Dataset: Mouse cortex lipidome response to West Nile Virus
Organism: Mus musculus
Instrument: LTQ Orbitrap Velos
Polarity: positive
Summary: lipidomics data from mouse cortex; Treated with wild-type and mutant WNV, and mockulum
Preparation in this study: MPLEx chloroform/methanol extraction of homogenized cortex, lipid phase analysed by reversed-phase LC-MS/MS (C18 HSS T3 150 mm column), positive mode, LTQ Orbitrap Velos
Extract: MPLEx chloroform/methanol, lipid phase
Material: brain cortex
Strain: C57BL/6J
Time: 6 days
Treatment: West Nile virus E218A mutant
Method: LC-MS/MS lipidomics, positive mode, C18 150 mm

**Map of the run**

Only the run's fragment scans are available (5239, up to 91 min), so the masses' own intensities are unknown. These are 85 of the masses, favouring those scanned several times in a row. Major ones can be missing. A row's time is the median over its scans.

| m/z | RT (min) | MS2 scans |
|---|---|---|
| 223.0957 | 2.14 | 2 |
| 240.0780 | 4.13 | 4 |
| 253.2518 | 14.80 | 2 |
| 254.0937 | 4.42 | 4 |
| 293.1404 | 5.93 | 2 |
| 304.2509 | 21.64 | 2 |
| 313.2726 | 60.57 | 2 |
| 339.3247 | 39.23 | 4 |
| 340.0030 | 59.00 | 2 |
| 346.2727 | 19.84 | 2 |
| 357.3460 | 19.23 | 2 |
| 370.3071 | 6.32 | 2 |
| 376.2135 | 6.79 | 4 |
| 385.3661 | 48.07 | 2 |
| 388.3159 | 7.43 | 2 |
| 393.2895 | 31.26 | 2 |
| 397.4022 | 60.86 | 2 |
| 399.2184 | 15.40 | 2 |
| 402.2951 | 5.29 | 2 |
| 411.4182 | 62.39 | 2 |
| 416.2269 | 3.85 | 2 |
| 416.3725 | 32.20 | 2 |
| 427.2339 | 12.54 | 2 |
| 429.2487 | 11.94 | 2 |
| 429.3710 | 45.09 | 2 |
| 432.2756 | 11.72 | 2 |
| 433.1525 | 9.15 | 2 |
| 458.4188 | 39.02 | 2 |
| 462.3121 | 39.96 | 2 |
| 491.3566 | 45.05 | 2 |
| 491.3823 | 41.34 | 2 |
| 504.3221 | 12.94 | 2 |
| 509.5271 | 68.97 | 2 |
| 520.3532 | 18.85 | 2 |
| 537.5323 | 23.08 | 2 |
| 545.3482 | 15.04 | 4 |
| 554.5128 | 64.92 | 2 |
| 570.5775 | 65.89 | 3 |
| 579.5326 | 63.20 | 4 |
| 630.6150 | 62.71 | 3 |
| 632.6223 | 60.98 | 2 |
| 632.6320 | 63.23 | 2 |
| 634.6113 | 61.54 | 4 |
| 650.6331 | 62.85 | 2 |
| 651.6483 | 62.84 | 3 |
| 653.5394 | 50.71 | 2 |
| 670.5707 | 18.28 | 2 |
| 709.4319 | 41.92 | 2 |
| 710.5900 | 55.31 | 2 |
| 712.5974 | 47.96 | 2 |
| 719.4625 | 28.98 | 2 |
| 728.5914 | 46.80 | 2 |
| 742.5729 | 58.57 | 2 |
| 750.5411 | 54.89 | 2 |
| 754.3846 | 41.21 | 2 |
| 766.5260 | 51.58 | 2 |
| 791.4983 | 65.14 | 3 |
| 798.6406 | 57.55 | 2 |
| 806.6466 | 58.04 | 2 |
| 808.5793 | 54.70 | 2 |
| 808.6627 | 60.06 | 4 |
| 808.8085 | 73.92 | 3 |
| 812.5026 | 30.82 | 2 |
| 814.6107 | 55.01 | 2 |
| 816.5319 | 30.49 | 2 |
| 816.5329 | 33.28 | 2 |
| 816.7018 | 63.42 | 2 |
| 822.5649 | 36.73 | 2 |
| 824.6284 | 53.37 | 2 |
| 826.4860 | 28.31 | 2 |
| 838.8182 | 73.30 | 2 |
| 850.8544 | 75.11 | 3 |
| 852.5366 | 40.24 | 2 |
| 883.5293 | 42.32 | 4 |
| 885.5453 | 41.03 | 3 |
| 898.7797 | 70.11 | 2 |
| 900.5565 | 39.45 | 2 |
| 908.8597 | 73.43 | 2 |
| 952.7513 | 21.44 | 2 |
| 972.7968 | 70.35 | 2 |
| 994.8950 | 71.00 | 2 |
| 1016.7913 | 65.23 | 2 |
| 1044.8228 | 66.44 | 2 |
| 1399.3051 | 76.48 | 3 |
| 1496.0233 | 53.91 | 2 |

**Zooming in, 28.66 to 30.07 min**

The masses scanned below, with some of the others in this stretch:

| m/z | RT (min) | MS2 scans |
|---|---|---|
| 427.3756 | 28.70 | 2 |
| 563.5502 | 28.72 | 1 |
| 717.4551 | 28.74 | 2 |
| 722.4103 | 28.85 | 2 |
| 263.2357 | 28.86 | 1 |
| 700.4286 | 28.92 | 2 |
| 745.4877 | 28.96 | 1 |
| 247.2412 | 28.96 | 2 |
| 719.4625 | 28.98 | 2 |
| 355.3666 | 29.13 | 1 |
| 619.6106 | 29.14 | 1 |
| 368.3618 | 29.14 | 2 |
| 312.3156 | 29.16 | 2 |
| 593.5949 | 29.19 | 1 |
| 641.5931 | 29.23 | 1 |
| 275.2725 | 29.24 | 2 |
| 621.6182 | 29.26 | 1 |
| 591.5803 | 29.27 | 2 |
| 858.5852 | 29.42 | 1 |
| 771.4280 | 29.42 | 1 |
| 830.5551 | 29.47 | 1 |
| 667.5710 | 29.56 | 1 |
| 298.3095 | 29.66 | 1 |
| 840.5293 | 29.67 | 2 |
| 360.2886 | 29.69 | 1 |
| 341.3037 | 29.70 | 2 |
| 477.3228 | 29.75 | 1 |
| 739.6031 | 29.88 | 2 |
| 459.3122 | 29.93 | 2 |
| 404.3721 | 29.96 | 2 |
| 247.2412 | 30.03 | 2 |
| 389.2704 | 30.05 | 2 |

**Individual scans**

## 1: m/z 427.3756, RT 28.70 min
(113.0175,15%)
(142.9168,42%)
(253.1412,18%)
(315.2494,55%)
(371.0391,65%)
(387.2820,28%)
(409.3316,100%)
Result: Composition C26H51O4+; not identified further. A better scan would help confirm this.

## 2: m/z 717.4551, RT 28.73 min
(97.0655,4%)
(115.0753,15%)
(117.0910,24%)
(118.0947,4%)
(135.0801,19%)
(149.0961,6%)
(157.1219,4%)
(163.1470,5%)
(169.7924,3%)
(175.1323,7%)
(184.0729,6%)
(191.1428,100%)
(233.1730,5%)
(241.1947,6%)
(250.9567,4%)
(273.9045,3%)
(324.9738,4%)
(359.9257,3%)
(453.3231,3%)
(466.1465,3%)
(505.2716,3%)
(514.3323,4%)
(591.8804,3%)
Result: Likely Antioxidant TH-1790, Cc1cc(C(C)(C)C)c(O)c(C)c1Cn1c(=O)n(Cc2c(C)cc(C(C)(C)C)c(O)c2C)c(=O)n(Cc2c(C)cc(C(C)(C)C)c(O)c2C)c1=O (C42H57N3O6, [M+NH4]+).
Possible structures for C42H57N3O6 [M+NH4]+ (probability): Antioxidant TH-1790, Cc1cc(C(C)(C)C)c(O)c(C)c1Cn1c(=O)n(Cc2c(C)cc(C(C)(C)C)c(O)c2C)c(=O)n(Cc2c(C)cc(C(C)(C)C)c(O)c2C)c1=O 0.75; not listed 0.25
Fragment ions: 241.1947 C18H25+; 191.1428 C13H19O+ (*Cc1c(C)cc(C(C)(C)C)c(O)c1C); 175.1323 C9H19O3+; 149.0961 C10H13O+; 135.0801 C9H11O+; 117.0910 C6H13O2+; 115.0753 C6H11O2+; 97.0655 C6H9O+

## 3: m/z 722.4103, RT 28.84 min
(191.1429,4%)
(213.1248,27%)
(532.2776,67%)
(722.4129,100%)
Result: [M+Na]+ of C42H57N3O6; best candidate, uncertain: Antioxidant TH-1790, Cc1cc(C(C)(C)C)c(O)c(C)c1Cn1c(=O)n(Cc2c(C)cc(C(C)(C)C)c(O)c2C)c(=O)n(Cc2c(C)cc(C(C)(C)C)c(O)c2C)c1=O. Likely class: Benzene and substituted derivatives.
Possible structures for C42H57N3O6 [M+Na]+ (probability): Antioxidant TH-1790, Cc1cc(C(C)(C)C)c(O)c(C)c1Cn1c(=O)n(Cc2c(C)cc(C(C)(C)C)c(O)c2C)c(=O)n(Cc2c(C)cc(C(C)(C)C)c(O)c2C)c1=O 0.57; CCc1cc(Cn2c(=O)n(Cc3cc(CC)c(O)c(C(C)(C)C)c3)c(=O)n(Cc3cc(CC)c(O)c(C(C)(C)C)c3)c2=O)cc(C(C)(C)C)c1O 0.04; CC(C)c1cc(Cn2c(=O)n(Cc3cc(C(C)C)c(O)c(C(C)C)c3)c(=O)n(Cc3cc(C(C)C)c(O)c(C(C)C)c3)c2=O)cc(C(C)C)c1O 0.04; not listed 0.35
Fragment ions: 722.4129 C42H57N3NaO6+ precursor; 532.2776 C29H39N3NaO5+ (C13H18O lost); 213.1248 C13H18NaO+; 191.1429 C13H19O+

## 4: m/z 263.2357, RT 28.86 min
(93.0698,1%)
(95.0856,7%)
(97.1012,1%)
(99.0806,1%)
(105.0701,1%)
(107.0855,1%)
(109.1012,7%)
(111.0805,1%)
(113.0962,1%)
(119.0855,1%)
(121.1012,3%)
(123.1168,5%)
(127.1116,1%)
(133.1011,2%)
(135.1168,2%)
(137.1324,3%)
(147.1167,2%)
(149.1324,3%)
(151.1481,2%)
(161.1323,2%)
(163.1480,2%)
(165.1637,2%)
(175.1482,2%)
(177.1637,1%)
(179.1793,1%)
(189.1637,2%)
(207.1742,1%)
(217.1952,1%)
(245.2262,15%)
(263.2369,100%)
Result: Composition C18H31O+; not identified further.
Fragment ions: 263.2369 C18H31O+ precursor; 245.2262 C18H29+ (H2O lost); 207.1742 C14H23O+ (C4H8 lost); 189.1637 C14H21+ (C4H10O lost); 179.1793 C13H23+ (C5H8O lost); 177.1637 C13H21+ (C5H10O lost); 175.1482 C13H19+ (C5H12O lost); 165.1637 C12H21+ (C6H10O lost); 163.1480 C12H19+ (C6H12O lost); 161.1323 C12H17+ (C6H14O lost); 151.1481 C11H19+ (C7H12O lost); 149.1324 C11H17+ (C7H14O lost); 147.1167 C11H15+ (C7H16O lost); 137.1324 C10H17+ (C8H14O lost); 135.1168 C10H15+ (C8H16O lost); 133.1011 C10H13+ (C8H18O lost); 127.1116 C8H15O+ (C10H16 lost); 123.1168 C9H15+ (C9H16O lost); 121.1012 C9H13+ (C9H18O lost); 119.0855 C9H11+ (C9H20O lost); 113.0962 C7H13O+ (C11H18 lost); 111.0805 C7H11O+ (C11H20 lost); 109.1012 C8H13+ (C10H18O lost); 107.0855 C8H11+ (C10H20O lost); 105.0701 C8H9+ (C10H22O lost); 99.0806 C6H11O+ (C12H20 lost); 97.1012 C7H13+ (C11H18O lost); 95.0856 C7H11+ (C11H20O lost); 93.0698 C7H9+ (C11H22O lost)

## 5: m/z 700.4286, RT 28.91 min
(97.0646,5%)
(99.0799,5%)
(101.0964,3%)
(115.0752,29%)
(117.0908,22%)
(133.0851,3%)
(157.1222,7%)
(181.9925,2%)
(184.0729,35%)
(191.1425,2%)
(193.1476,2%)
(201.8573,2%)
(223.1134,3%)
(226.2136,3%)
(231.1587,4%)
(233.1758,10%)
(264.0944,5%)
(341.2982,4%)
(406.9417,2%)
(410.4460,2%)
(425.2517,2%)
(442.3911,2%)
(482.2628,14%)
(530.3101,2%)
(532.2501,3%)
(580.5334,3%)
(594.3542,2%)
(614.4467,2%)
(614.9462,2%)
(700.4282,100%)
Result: Elutes with scan 3, and the two masses fit one molecule, C42H57N3O6, as [M+Na]+ there and [M+H]+ here. Going by this scan only: Low-mass fragments fit 157.1222 C9H17O2+, 117.0908 C6H13O2+, 115.0752 C6H11O2+, 101.0964 C6H13O+, 97.0646 C6H9O+.

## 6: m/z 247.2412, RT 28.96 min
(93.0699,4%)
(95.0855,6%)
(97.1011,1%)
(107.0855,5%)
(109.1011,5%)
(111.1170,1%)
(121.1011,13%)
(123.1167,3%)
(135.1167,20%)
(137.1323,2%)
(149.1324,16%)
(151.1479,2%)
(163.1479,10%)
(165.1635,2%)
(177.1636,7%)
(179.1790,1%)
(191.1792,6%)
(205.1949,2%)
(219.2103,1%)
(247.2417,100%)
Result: Composition C18H31+; not identified further.
Fragment ions: 247.2417 C18H31+ precursor; 205.1949 C15H25+ (C3H6 lost); 191.1792 C14H23+ (C4H8 lost); 179.1790 C13H23+ (C5H8 lost); 177.1636 C13H21+ (C5H10 lost); 165.1635 C12H21+ (C6H10 lost); 163.1479 C12H19+ (C6H12 lost); 151.1479 C11H19+ (C7H12 lost); 149.1324 C11H17+ (C7H14 lost); 137.1323 C10H17+ (C8H14 lost); 135.1167 C10H15+ (C8H16 lost); 123.1167 C9H15+ (C9H16 lost); 121.1011 C9H13+ (C9H18 lost); 109.1011 C8H13+ (C10H18 lost); 107.0855 C8H11+ (C10H20 lost); 97.1011 C7H13+ (C11H18 lost); 95.0855 C7H11+ (C11H20 lost); 93.0699 C7H9+ (C11H22 lost)

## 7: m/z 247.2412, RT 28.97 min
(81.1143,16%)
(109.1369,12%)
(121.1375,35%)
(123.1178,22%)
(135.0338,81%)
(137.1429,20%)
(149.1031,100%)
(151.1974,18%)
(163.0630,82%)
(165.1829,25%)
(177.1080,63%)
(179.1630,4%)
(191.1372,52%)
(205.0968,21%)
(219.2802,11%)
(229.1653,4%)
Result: Composition C18H31+; not identified further. A better scan would help confirm this. Much of the strong signal is not assigned to this ion.

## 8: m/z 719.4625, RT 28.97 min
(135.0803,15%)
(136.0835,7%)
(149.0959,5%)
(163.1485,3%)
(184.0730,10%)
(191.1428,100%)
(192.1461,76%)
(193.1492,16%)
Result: [M+NH4]+ of C42H57N3O6; best candidate, uncertain: Antioxidant TH-1790, Cc1cc(C(C)(C)C)c(O)c(C)c1Cn1c(=O)n(Cc2c(C)cc(C(C)(C)C)c(O)c2C)c(=O)n(Cc2c(C)cc(C(C)(C)C)c(O)c2C)c1=O. The selected precursor is its M+2 isotope peak.

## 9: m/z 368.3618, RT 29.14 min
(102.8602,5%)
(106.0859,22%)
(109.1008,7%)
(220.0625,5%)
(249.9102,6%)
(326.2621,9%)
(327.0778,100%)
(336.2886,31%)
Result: Low-mass fragments fit 109.1008 C8H13+, 106.0859 C4H12NO2+.

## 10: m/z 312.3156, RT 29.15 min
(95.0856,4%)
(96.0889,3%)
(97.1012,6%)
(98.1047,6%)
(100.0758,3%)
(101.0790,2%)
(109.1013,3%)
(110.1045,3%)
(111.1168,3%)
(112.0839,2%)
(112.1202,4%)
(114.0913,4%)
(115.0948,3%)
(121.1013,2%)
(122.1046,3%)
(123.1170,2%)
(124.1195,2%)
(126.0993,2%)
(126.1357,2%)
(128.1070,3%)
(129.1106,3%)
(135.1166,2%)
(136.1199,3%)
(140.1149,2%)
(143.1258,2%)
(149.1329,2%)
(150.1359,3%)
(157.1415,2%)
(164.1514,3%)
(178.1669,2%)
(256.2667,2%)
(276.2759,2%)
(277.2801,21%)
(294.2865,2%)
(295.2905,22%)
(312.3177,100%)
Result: Precursor loses NH3 to 295.2905, H2O + NH3 to 277.2801. Low-mass fragments fit 111.1168 C8H15+, 109.1013 C8H13+, 100.0758 C5H10NO+, 97.1012 C7H13+, 95.0856 C7H11+.

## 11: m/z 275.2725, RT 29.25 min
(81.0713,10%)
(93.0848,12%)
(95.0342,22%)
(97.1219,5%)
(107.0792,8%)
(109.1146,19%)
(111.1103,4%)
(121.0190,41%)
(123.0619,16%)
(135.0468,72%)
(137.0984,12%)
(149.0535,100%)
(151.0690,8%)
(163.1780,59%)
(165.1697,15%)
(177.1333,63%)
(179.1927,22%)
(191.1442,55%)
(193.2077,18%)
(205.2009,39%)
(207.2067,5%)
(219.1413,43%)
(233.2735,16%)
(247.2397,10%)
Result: Composition C20H35+; not identified further. A better scan would help confirm this. Much of the strong signal is not assigned to this ion.

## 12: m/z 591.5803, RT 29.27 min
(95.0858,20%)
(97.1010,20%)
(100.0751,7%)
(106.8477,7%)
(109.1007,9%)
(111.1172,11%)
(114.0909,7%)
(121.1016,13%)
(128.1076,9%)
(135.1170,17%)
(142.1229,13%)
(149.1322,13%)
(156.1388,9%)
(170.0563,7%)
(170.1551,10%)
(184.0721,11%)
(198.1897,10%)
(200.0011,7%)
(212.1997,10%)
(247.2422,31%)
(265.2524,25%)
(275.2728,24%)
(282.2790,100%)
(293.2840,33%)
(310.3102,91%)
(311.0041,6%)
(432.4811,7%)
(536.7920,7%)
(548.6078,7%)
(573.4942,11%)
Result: Best ion formula, uncertain: C38H75N2O2+.
Fragment ions: 310.3102 C20H40NO+; 293.2840 C20H37O+; 282.2790 C18H36NO+; 275.2728 C20H35+; 265.2524 C18H33O+; 247.2422 C18H31+; 156.1388 C9H18NO+; 149.1322 C11H17+; 142.1229 C8H16NO+; 135.1170 C10H15+; 128.1076 C7H14NO+; 121.1016 C9H13+; 114.0909 C6H12NO+; 111.1172 C8H15+; 109.1007 C8H13+; 100.0751 C5H10NO+; 97.1010 C7H13+; 95.0858 C7H11+

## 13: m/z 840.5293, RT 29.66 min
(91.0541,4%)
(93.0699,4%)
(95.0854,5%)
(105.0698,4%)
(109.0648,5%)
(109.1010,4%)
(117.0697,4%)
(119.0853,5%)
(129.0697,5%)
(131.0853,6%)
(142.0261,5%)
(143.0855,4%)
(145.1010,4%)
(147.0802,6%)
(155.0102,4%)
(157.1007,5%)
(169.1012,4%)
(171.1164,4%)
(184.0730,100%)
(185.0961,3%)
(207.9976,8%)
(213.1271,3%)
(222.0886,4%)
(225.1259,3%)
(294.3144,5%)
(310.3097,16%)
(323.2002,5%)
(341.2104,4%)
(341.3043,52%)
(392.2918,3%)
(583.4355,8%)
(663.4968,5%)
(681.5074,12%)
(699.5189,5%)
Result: Low-mass fragments fit 131.0853 C10H11+, 95.0854 C7H11+.

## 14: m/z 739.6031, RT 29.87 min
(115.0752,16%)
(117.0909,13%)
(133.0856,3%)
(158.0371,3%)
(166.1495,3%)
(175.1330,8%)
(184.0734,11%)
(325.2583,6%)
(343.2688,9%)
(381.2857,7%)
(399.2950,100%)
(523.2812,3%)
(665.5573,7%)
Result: Low-mass fragments fit 117.0909 C6H13O2+, 115.0752 C6H11O2+.

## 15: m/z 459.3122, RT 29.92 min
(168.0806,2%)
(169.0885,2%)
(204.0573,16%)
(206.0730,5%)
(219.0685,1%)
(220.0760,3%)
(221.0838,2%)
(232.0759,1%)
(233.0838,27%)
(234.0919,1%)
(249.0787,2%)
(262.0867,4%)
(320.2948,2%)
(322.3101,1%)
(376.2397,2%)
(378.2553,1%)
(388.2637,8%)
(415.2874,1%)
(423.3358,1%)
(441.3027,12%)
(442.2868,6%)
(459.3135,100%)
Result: Precursor loses NH3 to 442.2868, H2O to 441.3027. Tentative formulas, best first: C28H44ClN2O+, score 0.45.

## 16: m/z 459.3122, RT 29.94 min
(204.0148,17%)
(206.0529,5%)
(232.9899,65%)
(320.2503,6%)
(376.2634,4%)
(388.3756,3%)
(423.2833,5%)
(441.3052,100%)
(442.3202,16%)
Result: Tentative formulas, best first: C25H47O5S+, score 0.53. The first would be C25H46O5S as [M+H]+.

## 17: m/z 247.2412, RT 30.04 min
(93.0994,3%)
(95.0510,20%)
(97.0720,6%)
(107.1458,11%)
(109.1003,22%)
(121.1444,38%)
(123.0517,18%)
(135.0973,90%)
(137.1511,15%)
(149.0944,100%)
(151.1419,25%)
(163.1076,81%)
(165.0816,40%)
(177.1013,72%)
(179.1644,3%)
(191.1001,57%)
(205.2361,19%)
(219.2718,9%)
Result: Composition C18H31+; not identified further. A better scan would help confirm this. Much of the strong signal is not assigned to this ion.

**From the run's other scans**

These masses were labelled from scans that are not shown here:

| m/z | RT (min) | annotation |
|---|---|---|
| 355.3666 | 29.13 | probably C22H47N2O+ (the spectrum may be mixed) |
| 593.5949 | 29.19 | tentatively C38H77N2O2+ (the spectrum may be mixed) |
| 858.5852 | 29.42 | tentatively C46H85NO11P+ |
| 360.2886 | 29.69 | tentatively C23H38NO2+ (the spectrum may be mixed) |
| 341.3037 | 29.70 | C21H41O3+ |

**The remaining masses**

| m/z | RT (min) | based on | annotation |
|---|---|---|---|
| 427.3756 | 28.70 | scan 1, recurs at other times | probably C26H51O4+ (perhaps background, or a peak's tail) |
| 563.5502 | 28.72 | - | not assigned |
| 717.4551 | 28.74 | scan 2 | likely Antioxidant TH-1790, C42H57N3O6 [M+NH4]+, usually a lab contaminant |
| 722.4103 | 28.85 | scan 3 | tentatively Antioxidant TH-1790, C42H57N3O6 [M+Na]+, usually a lab contaminant |
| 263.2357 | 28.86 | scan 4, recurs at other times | C18H31O+ (perhaps background, or a peak's tail) |
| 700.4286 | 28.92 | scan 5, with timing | probably [M+H]+ of the molecule that gives 722.4103 (tentatively Antioxidant TH-1790), usually a lab contaminant |
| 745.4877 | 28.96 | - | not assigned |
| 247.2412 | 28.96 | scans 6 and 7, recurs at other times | C18H31+ (perhaps background, or a peak's tail) |
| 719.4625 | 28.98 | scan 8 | perhaps an isotope peak of C42H61N4O6+ |
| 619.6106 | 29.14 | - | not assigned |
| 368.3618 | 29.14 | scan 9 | not assigned |
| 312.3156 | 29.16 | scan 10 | not assigned |
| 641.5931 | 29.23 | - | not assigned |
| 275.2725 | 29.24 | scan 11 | probably C20H35+ (the spectrum may be mixed) |
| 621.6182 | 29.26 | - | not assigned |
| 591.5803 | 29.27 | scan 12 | tentatively C38H75N2O2+ |
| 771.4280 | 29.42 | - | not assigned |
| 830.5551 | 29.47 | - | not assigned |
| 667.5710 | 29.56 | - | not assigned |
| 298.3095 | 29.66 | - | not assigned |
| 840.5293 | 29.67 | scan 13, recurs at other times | not assigned (perhaps background, or a peak's tail) |
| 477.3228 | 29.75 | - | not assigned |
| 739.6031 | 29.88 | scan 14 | not assigned |
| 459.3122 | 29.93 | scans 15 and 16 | not assigned |
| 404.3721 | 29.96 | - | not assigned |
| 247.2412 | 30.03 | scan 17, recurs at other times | probably C18H31+ (the spectrum may be mixed) (perhaps background, or a peak's tail) |
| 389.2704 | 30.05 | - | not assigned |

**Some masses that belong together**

- At 28.85 min, 2 masses probably come from one molecule, tentatively Antioxidant TH-1790 (C42H57N3O6), usually a lab contaminant: 722.4103 [M+Na]+ and 700.4286 [M+H]+.